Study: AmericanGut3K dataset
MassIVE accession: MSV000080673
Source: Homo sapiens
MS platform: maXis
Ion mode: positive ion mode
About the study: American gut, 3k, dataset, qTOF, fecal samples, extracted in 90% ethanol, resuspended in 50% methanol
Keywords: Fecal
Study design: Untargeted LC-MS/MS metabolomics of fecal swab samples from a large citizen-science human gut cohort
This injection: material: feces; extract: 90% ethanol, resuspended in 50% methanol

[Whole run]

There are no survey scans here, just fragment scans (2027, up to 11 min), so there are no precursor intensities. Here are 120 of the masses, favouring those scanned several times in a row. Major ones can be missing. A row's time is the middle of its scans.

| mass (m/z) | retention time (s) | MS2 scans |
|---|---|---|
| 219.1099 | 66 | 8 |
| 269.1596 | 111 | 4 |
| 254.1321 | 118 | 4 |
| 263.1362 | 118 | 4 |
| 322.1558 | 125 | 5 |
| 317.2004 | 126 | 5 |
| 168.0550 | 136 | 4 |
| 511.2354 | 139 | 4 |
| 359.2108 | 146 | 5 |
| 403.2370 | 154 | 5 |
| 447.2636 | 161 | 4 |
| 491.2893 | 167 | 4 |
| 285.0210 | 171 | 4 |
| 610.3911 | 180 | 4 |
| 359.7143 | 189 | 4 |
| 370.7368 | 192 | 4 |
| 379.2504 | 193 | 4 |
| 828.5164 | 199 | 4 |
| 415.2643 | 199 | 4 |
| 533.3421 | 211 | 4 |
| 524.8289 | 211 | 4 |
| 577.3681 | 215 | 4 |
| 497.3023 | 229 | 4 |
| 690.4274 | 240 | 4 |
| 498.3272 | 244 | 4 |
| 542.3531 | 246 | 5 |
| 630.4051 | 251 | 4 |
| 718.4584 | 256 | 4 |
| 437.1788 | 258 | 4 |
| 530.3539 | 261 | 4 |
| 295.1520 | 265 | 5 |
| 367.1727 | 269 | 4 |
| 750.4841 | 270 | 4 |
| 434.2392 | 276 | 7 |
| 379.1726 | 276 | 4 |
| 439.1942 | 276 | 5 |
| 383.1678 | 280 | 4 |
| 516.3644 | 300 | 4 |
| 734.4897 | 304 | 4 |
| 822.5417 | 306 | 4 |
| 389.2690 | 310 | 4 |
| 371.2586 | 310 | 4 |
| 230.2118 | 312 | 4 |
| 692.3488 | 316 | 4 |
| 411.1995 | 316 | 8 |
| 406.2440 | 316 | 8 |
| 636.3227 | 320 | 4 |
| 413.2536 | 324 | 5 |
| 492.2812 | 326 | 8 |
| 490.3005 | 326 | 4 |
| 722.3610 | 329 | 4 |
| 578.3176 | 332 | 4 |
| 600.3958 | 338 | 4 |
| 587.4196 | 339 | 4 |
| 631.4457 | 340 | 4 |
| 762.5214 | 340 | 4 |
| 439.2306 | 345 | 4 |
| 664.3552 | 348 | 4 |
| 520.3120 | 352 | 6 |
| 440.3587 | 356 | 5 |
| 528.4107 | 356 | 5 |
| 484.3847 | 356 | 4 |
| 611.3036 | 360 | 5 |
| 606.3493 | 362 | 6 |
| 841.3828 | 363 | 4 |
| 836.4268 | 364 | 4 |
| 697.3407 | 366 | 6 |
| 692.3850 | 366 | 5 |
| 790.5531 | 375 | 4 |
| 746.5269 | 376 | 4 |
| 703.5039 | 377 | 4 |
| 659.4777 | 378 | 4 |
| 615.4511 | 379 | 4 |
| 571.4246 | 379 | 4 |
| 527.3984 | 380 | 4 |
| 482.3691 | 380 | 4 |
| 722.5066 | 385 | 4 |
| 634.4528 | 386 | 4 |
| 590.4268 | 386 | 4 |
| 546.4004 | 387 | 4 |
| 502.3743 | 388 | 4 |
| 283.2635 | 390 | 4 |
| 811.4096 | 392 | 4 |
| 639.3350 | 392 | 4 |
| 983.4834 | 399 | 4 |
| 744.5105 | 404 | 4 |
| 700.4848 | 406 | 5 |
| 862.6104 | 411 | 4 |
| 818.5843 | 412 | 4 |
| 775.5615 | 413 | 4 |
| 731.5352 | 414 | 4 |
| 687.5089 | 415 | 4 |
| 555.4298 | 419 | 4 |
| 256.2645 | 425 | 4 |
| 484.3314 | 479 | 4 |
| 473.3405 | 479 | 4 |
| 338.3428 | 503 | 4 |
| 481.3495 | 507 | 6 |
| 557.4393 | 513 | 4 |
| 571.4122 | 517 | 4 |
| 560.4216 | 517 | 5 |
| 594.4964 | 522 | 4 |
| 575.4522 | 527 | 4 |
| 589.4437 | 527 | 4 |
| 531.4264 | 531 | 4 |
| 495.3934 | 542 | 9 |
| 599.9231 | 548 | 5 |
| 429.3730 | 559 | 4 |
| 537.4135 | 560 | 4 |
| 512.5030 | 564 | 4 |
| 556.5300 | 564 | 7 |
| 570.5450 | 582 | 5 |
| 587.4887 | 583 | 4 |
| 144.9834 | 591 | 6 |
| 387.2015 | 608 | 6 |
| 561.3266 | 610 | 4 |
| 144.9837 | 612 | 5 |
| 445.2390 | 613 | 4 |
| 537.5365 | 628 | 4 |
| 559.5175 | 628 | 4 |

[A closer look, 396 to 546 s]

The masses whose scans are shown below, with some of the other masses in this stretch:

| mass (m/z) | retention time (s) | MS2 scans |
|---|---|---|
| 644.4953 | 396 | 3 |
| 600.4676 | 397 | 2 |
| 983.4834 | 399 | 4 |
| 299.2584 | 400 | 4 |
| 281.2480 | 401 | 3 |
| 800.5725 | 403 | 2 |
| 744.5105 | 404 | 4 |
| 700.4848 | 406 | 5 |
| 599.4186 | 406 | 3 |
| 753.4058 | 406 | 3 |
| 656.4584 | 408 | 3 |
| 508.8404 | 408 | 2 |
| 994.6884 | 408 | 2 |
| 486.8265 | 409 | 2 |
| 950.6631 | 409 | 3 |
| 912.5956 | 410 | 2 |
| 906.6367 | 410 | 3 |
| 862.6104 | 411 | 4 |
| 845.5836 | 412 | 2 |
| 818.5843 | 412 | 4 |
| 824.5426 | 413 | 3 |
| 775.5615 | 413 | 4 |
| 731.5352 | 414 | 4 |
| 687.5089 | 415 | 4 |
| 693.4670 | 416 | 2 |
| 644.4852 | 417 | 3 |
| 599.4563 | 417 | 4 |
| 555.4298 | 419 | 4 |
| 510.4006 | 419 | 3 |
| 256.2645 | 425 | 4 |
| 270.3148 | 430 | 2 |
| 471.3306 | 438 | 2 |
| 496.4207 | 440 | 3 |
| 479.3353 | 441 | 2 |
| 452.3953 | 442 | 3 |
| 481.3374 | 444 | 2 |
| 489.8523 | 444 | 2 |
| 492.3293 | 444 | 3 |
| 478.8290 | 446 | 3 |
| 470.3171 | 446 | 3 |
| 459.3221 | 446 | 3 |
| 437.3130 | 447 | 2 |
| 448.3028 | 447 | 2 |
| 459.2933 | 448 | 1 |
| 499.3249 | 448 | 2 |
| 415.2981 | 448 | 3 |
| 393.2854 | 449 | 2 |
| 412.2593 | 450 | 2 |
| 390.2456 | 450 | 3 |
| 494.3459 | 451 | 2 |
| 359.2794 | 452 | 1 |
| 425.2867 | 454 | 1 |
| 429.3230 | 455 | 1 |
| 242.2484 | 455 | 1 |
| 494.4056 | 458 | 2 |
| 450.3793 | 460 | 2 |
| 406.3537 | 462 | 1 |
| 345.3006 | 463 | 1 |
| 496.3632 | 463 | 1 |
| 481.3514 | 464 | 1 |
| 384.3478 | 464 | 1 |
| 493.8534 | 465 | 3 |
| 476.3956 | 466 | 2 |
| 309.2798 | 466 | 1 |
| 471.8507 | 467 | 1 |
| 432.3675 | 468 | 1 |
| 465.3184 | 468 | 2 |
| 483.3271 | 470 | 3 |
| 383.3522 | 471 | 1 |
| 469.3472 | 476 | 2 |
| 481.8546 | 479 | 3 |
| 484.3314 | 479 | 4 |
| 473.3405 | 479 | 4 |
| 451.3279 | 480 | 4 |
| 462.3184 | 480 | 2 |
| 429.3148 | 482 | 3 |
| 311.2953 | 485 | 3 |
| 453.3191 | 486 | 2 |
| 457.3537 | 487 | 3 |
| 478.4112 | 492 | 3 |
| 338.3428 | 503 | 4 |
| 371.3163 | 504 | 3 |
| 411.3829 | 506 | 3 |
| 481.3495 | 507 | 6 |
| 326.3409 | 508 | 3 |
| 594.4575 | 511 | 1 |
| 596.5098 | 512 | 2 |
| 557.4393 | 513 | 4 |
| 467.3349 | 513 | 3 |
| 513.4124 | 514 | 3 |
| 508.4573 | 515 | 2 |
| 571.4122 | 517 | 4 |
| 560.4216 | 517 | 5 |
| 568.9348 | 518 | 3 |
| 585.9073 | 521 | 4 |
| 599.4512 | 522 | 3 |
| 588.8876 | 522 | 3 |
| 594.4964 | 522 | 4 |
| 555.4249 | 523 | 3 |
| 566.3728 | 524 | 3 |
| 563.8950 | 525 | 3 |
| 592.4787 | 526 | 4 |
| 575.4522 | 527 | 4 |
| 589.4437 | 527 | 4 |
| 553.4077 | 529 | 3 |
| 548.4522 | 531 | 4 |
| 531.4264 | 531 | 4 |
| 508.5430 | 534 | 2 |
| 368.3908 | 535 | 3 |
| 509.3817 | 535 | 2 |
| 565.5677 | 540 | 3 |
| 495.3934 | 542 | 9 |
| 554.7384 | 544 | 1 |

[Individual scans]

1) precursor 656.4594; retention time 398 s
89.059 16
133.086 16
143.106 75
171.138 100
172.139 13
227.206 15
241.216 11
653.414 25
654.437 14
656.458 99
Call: Tentatively CCCCCCCC(=O)OCCOCCOCCOCCOCCOCCOCCOCCOCCOC(=O)CCCCC or a related isomer (C32H62O12, [M+NH4]+). Confidence 0.52. Likely class: Fatty Acyls.
Chance of each structure for C32H62O12 [M+NH4]+: CCCCCCCC(=O)OCCOCCOCCOCCOCCOCCOCCOCCOCCOC(=O)CCCCC: 0.41; CCCCCC(=O)OCCOCCOCCOCCOCCOCCOCCOCCOCCOC(=O)C(CC)CCCC: 0.17; CCCCCCCCCCCC(=O)OCCOCCOCCOCCOCCOCCOCCOCCOCCOC(C)=O: 0.04; something else: 0.38
Peaks: 89.059 C4H9O2+; 143.106 C8H15O2+; 171.138 C10H19O2+; 241.216 C15H29O2+; 656.458 precursor

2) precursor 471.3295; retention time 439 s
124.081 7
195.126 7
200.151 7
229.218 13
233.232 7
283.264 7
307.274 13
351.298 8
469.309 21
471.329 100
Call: Tentative composition C24H48NaO7+. This ion alone may not settle the call.

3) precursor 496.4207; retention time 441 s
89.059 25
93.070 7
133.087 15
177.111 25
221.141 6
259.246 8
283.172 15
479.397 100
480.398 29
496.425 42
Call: Tentative composition C26H58NO7+. This scan alone may not settle the call.

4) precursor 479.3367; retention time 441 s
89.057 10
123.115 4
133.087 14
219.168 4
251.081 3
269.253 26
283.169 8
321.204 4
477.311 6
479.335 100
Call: Tentative composition C28H47O6+. This scan alone may not settle the call.

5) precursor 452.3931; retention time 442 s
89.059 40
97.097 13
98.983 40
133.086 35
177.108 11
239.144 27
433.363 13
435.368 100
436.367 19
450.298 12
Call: Ion C24H54NO6+, likely [M+NH4]+ of C24H50O6; structure open. Confidence 0.86. Likely class: Organooxygen compounds. This scan alone may not settle the call.
Chance of each structure for C24H50O6 [M+NH4]+: CCCCCCCCCCCCCCOCCOCCOCCOCCOCCO: 0.42; something else: 0.58
Peaks: 435.368 C24H51O6+ (NH3 lost)

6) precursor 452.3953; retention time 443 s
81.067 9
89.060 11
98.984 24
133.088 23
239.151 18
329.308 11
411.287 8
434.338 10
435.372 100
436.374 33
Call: Composition C24H54NO6+; not identified further. This scan alone may not settle the call.

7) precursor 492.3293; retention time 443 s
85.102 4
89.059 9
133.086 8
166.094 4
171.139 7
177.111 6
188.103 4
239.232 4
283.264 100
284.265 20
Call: Tentative composition C28H46NO6+. This scan alone may not settle the call. Confidence 0.65.
Peaks: 283.264 C18H35O2+

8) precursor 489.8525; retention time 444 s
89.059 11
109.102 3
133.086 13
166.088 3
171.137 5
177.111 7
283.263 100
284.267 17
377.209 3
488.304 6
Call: Small ions: 89.059 C4H9O2+. No confident formula. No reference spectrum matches.

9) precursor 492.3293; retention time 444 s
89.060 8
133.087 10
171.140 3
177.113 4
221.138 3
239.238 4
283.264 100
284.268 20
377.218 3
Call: Tentative composition C28H46NO6+. This scan alone may not settle the call.

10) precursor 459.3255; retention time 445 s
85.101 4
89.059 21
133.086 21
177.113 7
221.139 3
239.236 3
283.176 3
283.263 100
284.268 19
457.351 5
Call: Small ions: 89.059 C4H9O2+. Often a marker: 89.059 (polyethylene glycol unit); isomers are possible. No confident formula. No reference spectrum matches.

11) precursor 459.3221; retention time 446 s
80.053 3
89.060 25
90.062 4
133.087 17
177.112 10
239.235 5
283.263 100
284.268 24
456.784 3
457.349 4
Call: Tentative composition C27H43N2O4+. This scan alone may not settle the call. Confidence 0.71.
Peaks: 239.235 C16H31O+; 283.263 C18H35O2+ (C9H8N2O2 lost)

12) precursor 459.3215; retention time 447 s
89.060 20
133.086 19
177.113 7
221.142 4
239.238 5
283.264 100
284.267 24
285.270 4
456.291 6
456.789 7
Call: Tentative composition C27H43N2O4+. This scan alone may not settle the call. Confidence 0.71.
Peaks: 283.264 C18H35O2+ (C9H8N2O2 lost)

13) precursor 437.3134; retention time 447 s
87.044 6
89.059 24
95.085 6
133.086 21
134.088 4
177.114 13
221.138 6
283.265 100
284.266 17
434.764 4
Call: Small ions: 95.085 C7H11+, 89.059 C4H9O2+, 87.044 C4H7O2+. Often a marker: 89.059 (polyethylene glycol unit); isomers are possible. No confident formula. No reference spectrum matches.

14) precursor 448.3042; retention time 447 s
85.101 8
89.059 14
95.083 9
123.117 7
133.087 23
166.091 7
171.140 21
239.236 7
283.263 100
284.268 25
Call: Tentative composition C26H42NO5+. This scan alone may not settle the call. Confidence 0.80.
Peaks: 85.101 C6H13+; 123.117 C9H15+; 239.236 C16H31O+; 283.263 C18H35O2+ (C8H7NO3 lost)

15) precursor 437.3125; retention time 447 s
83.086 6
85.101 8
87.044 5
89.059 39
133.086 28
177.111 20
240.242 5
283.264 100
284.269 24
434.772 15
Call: Small ions: 89.059 C4H9O2+, 87.044 C4H7O2+, 85.101 C6H13+, 83.086 C6H11+. Often a marker: 89.059 (polyethylene glycol unit); isomers are possible. No confident formula. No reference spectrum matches.

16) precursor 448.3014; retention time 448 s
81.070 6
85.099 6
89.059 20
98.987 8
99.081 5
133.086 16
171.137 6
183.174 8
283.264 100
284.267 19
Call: Small ions: 89.059 C4H9O2+, 81.070 C6H9+. Often a marker: 89.059 (polyethylene glycol unit); isomers are possible. No confident formula. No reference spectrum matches.

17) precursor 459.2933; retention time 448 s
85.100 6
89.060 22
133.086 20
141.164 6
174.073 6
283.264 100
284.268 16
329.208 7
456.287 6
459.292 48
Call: Tentative composition C24H43O8+. This scan alone may not settle the call. Confidence 0.63.
Peaks: 89.060 C4H9O2+; 141.164 C10H21+; 283.264 C18H35O2+ (C6H8O6 lost); 329.208 C21H29O3+; 459.292 precursor

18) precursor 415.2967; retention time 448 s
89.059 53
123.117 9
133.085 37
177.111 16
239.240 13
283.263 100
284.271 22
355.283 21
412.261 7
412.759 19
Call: Small ions: 123.117 C9H15+, 89.059 C4H9O2+. Often a marker: 89.059 (polyethylene glycol unit); isomers are possible. No confident formula. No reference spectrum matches.

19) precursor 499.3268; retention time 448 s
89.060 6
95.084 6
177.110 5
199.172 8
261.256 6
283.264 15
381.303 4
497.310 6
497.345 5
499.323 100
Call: Small ions: 89.060 C4H9O2+. Often a marker: 89.060 (polyethylene glycol unit); isomers are possible. No confident formula. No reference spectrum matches.

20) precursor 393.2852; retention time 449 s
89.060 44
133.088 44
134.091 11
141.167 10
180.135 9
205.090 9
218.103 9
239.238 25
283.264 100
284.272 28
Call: Small ions: 89.060 C4H9O2+. Often a marker: 89.060 (polyethylene glycol unit); isomers are possible. No confident formula. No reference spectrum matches.

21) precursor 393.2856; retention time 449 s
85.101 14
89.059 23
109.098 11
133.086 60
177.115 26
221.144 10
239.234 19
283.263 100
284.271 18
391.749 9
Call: Small ions: 89.059 C4H9O2+, 85.101 C6H13+. Often a marker: 89.059 (polyethylene glycol unit); isomers are possible. Tentative formulas, best first: C20H41O7+ 0.39. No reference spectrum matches.

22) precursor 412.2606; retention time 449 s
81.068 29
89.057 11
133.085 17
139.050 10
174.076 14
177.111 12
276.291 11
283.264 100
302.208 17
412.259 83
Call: Small ions: 139.050 C6H7N2O2+. No confident formula. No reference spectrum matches.

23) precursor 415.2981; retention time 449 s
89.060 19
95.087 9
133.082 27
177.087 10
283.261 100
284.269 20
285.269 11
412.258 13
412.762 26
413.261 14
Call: Small ions: 89.060 C4H9O2+. Often a marker: 89.060 (polyethylene glycol unit); isomers are possible. No confident formula. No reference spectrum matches.

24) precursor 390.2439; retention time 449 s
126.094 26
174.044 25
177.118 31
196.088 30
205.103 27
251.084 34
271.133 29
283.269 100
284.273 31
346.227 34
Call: No confident formula. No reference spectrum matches.

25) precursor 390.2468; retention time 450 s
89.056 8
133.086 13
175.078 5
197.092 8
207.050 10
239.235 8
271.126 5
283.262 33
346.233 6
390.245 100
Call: Tentative composition C23H36NO2S+. This scan alone may not settle the call.

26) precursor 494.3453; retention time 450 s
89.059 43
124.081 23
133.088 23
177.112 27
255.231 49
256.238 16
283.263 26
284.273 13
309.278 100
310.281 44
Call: Tentative composition C28H48NO6+. This scan alone may not settle the call. Confidence 0.76.
Peaks: 255.231 C16H31O2+; 283.263 C18H35O2+; 309.278 C20H37O2+ (C8H11NO4 lost)

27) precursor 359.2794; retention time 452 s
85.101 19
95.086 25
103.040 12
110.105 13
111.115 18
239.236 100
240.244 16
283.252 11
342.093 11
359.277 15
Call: Tentative composition C20H39O5+. Confidence 0.81.
Chance of each structure for C20H38O5 [M+H]+: 3,4-dihydroxybutanoyl hexadecanoate, CCCCCCCCCCCCCCCC(=O)OC(=O)CC(O)CO: 0.05; (2-formyloxy-3-hydroxypropyl) hexadecanoate, CCCCCCCCCCCCCCCC(=O)OCC(CO)OC=O: 0.05; something else: 0.90
Peaks: 85.101 C6H13+; 239.236 C16H31O+ (C4H8O4 lost); 359.277 precursor

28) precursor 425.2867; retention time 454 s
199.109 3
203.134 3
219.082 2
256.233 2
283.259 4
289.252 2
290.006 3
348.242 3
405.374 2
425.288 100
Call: Tentative composition C22H42NaO6+. This scan alone may not settle the call.

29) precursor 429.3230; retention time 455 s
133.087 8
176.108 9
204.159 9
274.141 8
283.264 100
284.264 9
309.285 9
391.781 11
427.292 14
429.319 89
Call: Tentative composition C24H45O6+. This scan alone may not settle the call. Confidence 0.77.
Peaks: 283.264 C18H35O2+ (C6H10O4 lost); 429.319 precursor

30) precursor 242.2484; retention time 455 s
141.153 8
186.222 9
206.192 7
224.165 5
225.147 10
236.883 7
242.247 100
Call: Tentative composition C15H32NO+. This scan alone may not settle the call.

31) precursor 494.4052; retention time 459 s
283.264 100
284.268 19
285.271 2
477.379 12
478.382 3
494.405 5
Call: Composition C26H56NO7+; not identified further. Much of the strong signal is not assigned to this ion.

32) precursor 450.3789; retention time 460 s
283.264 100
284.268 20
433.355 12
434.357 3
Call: Composition C24H52NO6+; not identified further. Much of the strong signal is not assigned to this ion.

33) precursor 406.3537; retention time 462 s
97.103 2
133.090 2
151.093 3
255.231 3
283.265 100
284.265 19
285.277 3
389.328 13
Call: Composition C22H48NO5+; not identified further. Much of the strong signal is not assigned to this ion.

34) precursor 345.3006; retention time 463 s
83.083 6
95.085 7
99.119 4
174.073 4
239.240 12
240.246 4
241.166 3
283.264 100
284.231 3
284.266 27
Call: Tentative composition C20H41O4+. This scan alone may not settle the call. Confidence 0.89.
Chance of each structure for C20H40O4 [M+H]+: 2-(2-hydroxyethoxy)ethyl hexadecanoate, CCCCCCCCCCCCCCCC(=O)OCCOCCO: 0.37; 14-(1-hydroxyethoxy)-3,3,14-trimethylpentadecanoic acid, CC(O)OC(C)(C)CCCCCCCCCCC(C)(C)CC(=O)O: 0.14; something else: 0.49
Peaks: 95.085 C7H11+; 283.264 C18H35O2+ (C2H6O2 lost)

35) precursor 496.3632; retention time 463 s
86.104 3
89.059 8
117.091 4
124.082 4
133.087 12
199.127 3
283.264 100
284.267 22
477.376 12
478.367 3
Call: Tentative composition C28H50NO6+. This scan alone may not settle the call. Confidence 0.77.
Peaks: 117.091 C6H13O2+; 283.264 C18H35O2+

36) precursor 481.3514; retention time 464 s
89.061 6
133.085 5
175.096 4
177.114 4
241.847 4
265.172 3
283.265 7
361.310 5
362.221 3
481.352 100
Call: Tentative composition C26H50NaO6+. This ion alone may not settle the call.

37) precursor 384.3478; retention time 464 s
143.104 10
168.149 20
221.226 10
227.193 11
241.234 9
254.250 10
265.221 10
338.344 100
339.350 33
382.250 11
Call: Composition C23H46NO3+; not identified further. This scan alone may not settle the call.

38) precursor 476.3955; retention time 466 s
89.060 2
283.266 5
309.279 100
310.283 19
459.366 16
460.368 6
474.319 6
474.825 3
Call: Composition C26H54NO6+; not identified further. Much of the strong signal is not assigned to this ion.

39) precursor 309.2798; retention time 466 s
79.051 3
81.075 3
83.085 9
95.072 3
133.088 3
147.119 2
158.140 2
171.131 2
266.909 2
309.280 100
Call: Composition C20H37O2+; not identified further. This scan alone may not settle the call.

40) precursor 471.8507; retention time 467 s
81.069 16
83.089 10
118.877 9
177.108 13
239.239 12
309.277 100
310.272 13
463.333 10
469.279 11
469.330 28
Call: Small ions: 81.069 C6H9+. No confident formula. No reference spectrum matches.

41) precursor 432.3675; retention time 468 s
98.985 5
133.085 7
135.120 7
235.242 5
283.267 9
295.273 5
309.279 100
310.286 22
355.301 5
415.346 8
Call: Tentative composition C24H50NO5+. This ion alone may not settle the call. Much of the strong signal is not assigned to this ion.

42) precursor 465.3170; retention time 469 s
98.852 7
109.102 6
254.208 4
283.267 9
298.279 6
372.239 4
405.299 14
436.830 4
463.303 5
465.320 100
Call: Tentative composition C25H46NaO6+. This scan alone may not settle the call.

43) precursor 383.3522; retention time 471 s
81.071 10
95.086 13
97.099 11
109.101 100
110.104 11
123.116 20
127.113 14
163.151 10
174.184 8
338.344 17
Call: Ion C24H47O3+, likely [M+H]+ of C24H46O3; structure open. Confidence 0.80.
Peaks: 95.086 C7H11+; 109.101 C8H13+; 123.116 C9H15+

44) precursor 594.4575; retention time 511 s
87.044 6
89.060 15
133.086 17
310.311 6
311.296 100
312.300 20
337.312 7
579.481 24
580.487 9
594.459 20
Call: Small ions: 89.060 C4H9O2+, 87.044 C4H7O2+. No confident formula. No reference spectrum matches.

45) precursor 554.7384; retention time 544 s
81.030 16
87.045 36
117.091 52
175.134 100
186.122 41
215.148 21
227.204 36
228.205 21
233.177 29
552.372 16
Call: Small ions: 117.091 C6H13O2+, 87.045 C4H7O2+. No confident formula. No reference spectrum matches.

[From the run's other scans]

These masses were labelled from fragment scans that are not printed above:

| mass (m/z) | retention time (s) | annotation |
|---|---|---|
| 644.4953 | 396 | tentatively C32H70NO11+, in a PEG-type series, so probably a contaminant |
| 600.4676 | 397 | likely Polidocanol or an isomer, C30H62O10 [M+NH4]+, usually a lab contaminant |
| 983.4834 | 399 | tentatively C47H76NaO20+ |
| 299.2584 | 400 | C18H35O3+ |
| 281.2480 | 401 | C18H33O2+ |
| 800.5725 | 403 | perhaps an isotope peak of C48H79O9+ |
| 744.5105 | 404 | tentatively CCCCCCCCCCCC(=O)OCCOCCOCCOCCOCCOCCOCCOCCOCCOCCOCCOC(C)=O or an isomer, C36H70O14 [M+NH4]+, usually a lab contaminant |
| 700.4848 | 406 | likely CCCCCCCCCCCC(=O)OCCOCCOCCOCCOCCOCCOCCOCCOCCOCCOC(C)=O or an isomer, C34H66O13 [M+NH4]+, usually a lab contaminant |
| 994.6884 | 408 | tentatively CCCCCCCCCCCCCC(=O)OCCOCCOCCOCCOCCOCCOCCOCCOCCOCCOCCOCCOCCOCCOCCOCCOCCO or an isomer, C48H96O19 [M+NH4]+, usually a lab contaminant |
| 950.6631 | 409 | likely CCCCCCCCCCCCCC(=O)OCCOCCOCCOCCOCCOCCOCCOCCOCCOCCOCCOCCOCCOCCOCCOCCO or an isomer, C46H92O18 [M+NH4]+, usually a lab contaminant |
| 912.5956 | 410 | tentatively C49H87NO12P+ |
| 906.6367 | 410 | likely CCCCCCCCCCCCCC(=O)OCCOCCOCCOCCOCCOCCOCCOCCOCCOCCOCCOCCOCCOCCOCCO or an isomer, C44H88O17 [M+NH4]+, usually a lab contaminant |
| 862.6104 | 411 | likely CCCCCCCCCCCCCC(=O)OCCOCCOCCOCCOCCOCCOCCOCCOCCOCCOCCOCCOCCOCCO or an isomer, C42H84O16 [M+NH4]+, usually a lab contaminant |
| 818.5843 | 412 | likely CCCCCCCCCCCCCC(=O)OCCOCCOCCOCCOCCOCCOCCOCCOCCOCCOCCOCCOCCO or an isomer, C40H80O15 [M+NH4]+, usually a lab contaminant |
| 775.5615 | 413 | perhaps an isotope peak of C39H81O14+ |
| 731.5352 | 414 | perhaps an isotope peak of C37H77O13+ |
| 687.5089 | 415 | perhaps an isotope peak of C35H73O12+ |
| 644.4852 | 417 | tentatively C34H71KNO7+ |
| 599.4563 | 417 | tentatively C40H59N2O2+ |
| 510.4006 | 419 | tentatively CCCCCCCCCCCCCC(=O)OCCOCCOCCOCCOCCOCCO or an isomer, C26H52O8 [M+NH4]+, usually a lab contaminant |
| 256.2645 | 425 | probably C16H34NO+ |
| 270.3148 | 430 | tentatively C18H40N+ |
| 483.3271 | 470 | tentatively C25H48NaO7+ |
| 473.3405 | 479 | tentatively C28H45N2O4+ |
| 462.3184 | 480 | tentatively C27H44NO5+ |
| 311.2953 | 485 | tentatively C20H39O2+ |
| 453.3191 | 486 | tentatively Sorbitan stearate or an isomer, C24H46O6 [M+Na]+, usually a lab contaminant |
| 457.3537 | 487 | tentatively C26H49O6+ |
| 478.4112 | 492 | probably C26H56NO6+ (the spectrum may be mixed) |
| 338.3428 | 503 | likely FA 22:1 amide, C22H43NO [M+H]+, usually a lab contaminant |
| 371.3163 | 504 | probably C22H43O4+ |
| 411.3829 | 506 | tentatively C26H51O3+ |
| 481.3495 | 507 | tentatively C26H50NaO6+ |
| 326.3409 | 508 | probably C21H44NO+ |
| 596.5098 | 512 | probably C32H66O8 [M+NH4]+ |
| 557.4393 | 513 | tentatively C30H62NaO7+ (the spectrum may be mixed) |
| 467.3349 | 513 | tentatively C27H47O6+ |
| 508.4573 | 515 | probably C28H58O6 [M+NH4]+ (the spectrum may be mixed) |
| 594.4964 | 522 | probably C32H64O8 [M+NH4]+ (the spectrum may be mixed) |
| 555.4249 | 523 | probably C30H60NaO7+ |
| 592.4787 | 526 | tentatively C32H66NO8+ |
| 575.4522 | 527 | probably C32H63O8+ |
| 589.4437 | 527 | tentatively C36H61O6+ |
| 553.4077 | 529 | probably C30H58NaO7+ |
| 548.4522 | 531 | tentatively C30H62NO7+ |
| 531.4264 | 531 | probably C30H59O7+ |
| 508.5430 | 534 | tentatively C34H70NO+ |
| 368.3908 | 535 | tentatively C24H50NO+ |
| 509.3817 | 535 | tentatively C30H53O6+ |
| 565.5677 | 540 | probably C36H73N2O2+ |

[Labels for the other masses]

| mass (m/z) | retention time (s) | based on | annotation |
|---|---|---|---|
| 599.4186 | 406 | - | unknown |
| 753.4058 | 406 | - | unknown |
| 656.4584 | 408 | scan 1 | tentatively CCCCCCCC(=O)OCCOCCOCCOCCOCCOCCOCCOCCOCCOC(=O)CCCCC or an isomer, C32H62O12 [M+NH4]+, usually a lab contaminant |
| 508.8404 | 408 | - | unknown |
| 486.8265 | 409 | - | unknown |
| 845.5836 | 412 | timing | probably [M+H]+ of the molecule that gives 862.6104 (C42H84O16), usually a lab contaminant |
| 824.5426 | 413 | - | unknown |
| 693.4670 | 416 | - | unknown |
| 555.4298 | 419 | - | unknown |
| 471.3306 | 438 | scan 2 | tentatively C24H48NaO7+ |
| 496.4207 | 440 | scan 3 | tentatively C26H58NO7+ |
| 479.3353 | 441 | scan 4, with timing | tentatively C28H47O6+, though it may just be [M+2Na-H]+ of the molecule that gives 452.3953 (C24H50O6) |
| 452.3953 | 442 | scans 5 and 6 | probably C24H50O6 [M+NH4]+ |
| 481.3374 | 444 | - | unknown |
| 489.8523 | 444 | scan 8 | unknown |
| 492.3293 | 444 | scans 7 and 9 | tentatively C28H46NO6+ |
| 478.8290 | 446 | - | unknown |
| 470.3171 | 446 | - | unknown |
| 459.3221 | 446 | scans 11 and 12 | tentatively C27H43N2O4+ |
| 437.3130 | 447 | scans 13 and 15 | unknown |
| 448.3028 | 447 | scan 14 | tentatively C26H42NO5+ |
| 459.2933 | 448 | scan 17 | tentatively C24H43O8+ |
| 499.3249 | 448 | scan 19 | unknown |
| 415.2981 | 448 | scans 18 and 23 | unknown |
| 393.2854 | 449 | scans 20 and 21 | unknown |
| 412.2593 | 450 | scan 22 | unknown |
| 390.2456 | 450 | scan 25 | tentatively C23H36NO2S+ |
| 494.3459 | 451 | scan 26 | tentatively C28H48NO6+ |
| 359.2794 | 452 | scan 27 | tentatively C20H39O5+ |
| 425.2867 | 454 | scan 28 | tentatively C22H42NaO6+ |
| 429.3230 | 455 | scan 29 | tentatively C24H45O6+ |
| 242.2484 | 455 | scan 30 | tentatively C15H32NO+ |
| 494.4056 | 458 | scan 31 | probably C26H56NO7+ (the spectrum may be mixed) |
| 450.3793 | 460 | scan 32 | probably C24H52NO6+ (the spectrum may be mixed) |
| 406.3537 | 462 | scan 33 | probably C22H48NO5+ (the spectrum may be mixed) |
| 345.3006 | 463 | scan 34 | tentatively C20H41O4+ |
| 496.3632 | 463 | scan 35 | tentatively C28H50NO6+ |
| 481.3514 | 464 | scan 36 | tentatively C26H50NaO6+ |
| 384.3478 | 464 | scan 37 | probably C23H46NO3+ |
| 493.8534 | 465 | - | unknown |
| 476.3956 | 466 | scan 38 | probably C26H54NO6+ (the spectrum may be mixed) |
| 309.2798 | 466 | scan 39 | probably C20H37O2+ |
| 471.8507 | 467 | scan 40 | unknown |
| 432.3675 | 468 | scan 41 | tentatively C24H50NO5+ (the spectrum may be mixed) |
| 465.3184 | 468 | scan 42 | tentatively C25H46NaO6+ |
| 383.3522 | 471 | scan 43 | probably C24H46O3 [M+H]+ |
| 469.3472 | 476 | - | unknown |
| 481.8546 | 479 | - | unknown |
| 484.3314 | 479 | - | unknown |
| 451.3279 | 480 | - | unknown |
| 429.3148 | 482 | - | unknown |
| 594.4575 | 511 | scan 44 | unknown |
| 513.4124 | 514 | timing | probably [M+Na]+ of the molecule that gives 508.4573 (C28H58O6) |
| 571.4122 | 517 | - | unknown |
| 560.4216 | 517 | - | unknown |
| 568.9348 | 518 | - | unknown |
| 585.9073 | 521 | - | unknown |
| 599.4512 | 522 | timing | probably [M+Na]+ of the molecule that gives 594.4964 (C32H64O8) |
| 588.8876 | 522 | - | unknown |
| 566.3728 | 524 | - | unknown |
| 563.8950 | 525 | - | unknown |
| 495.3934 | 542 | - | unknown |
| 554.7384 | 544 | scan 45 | unknown |

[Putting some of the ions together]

- At 411 s, 2 masses probably come from one molecule, likely CCCCCCCCCCCCCC(=O)OCCOCCOCCOCCOCCOCCOCCOCCOCCOCCOCCOCCOCCOCCO or an isomer (C42H84O16), usually a lab contaminant: 862.6104 [M+NH4]+ and 845.5836 [M+H]+.
- At 515 s, 2 masses probably come from one molecule, C28H58O6: 508.4573 [M+NH4]+ and 513.4124 [M+Na]+.
- At 522 s, 2 masses probably come from one molecule, C32H64O8: 594.4964 [M+NH4]+ and 599.4512 [M+Na]+.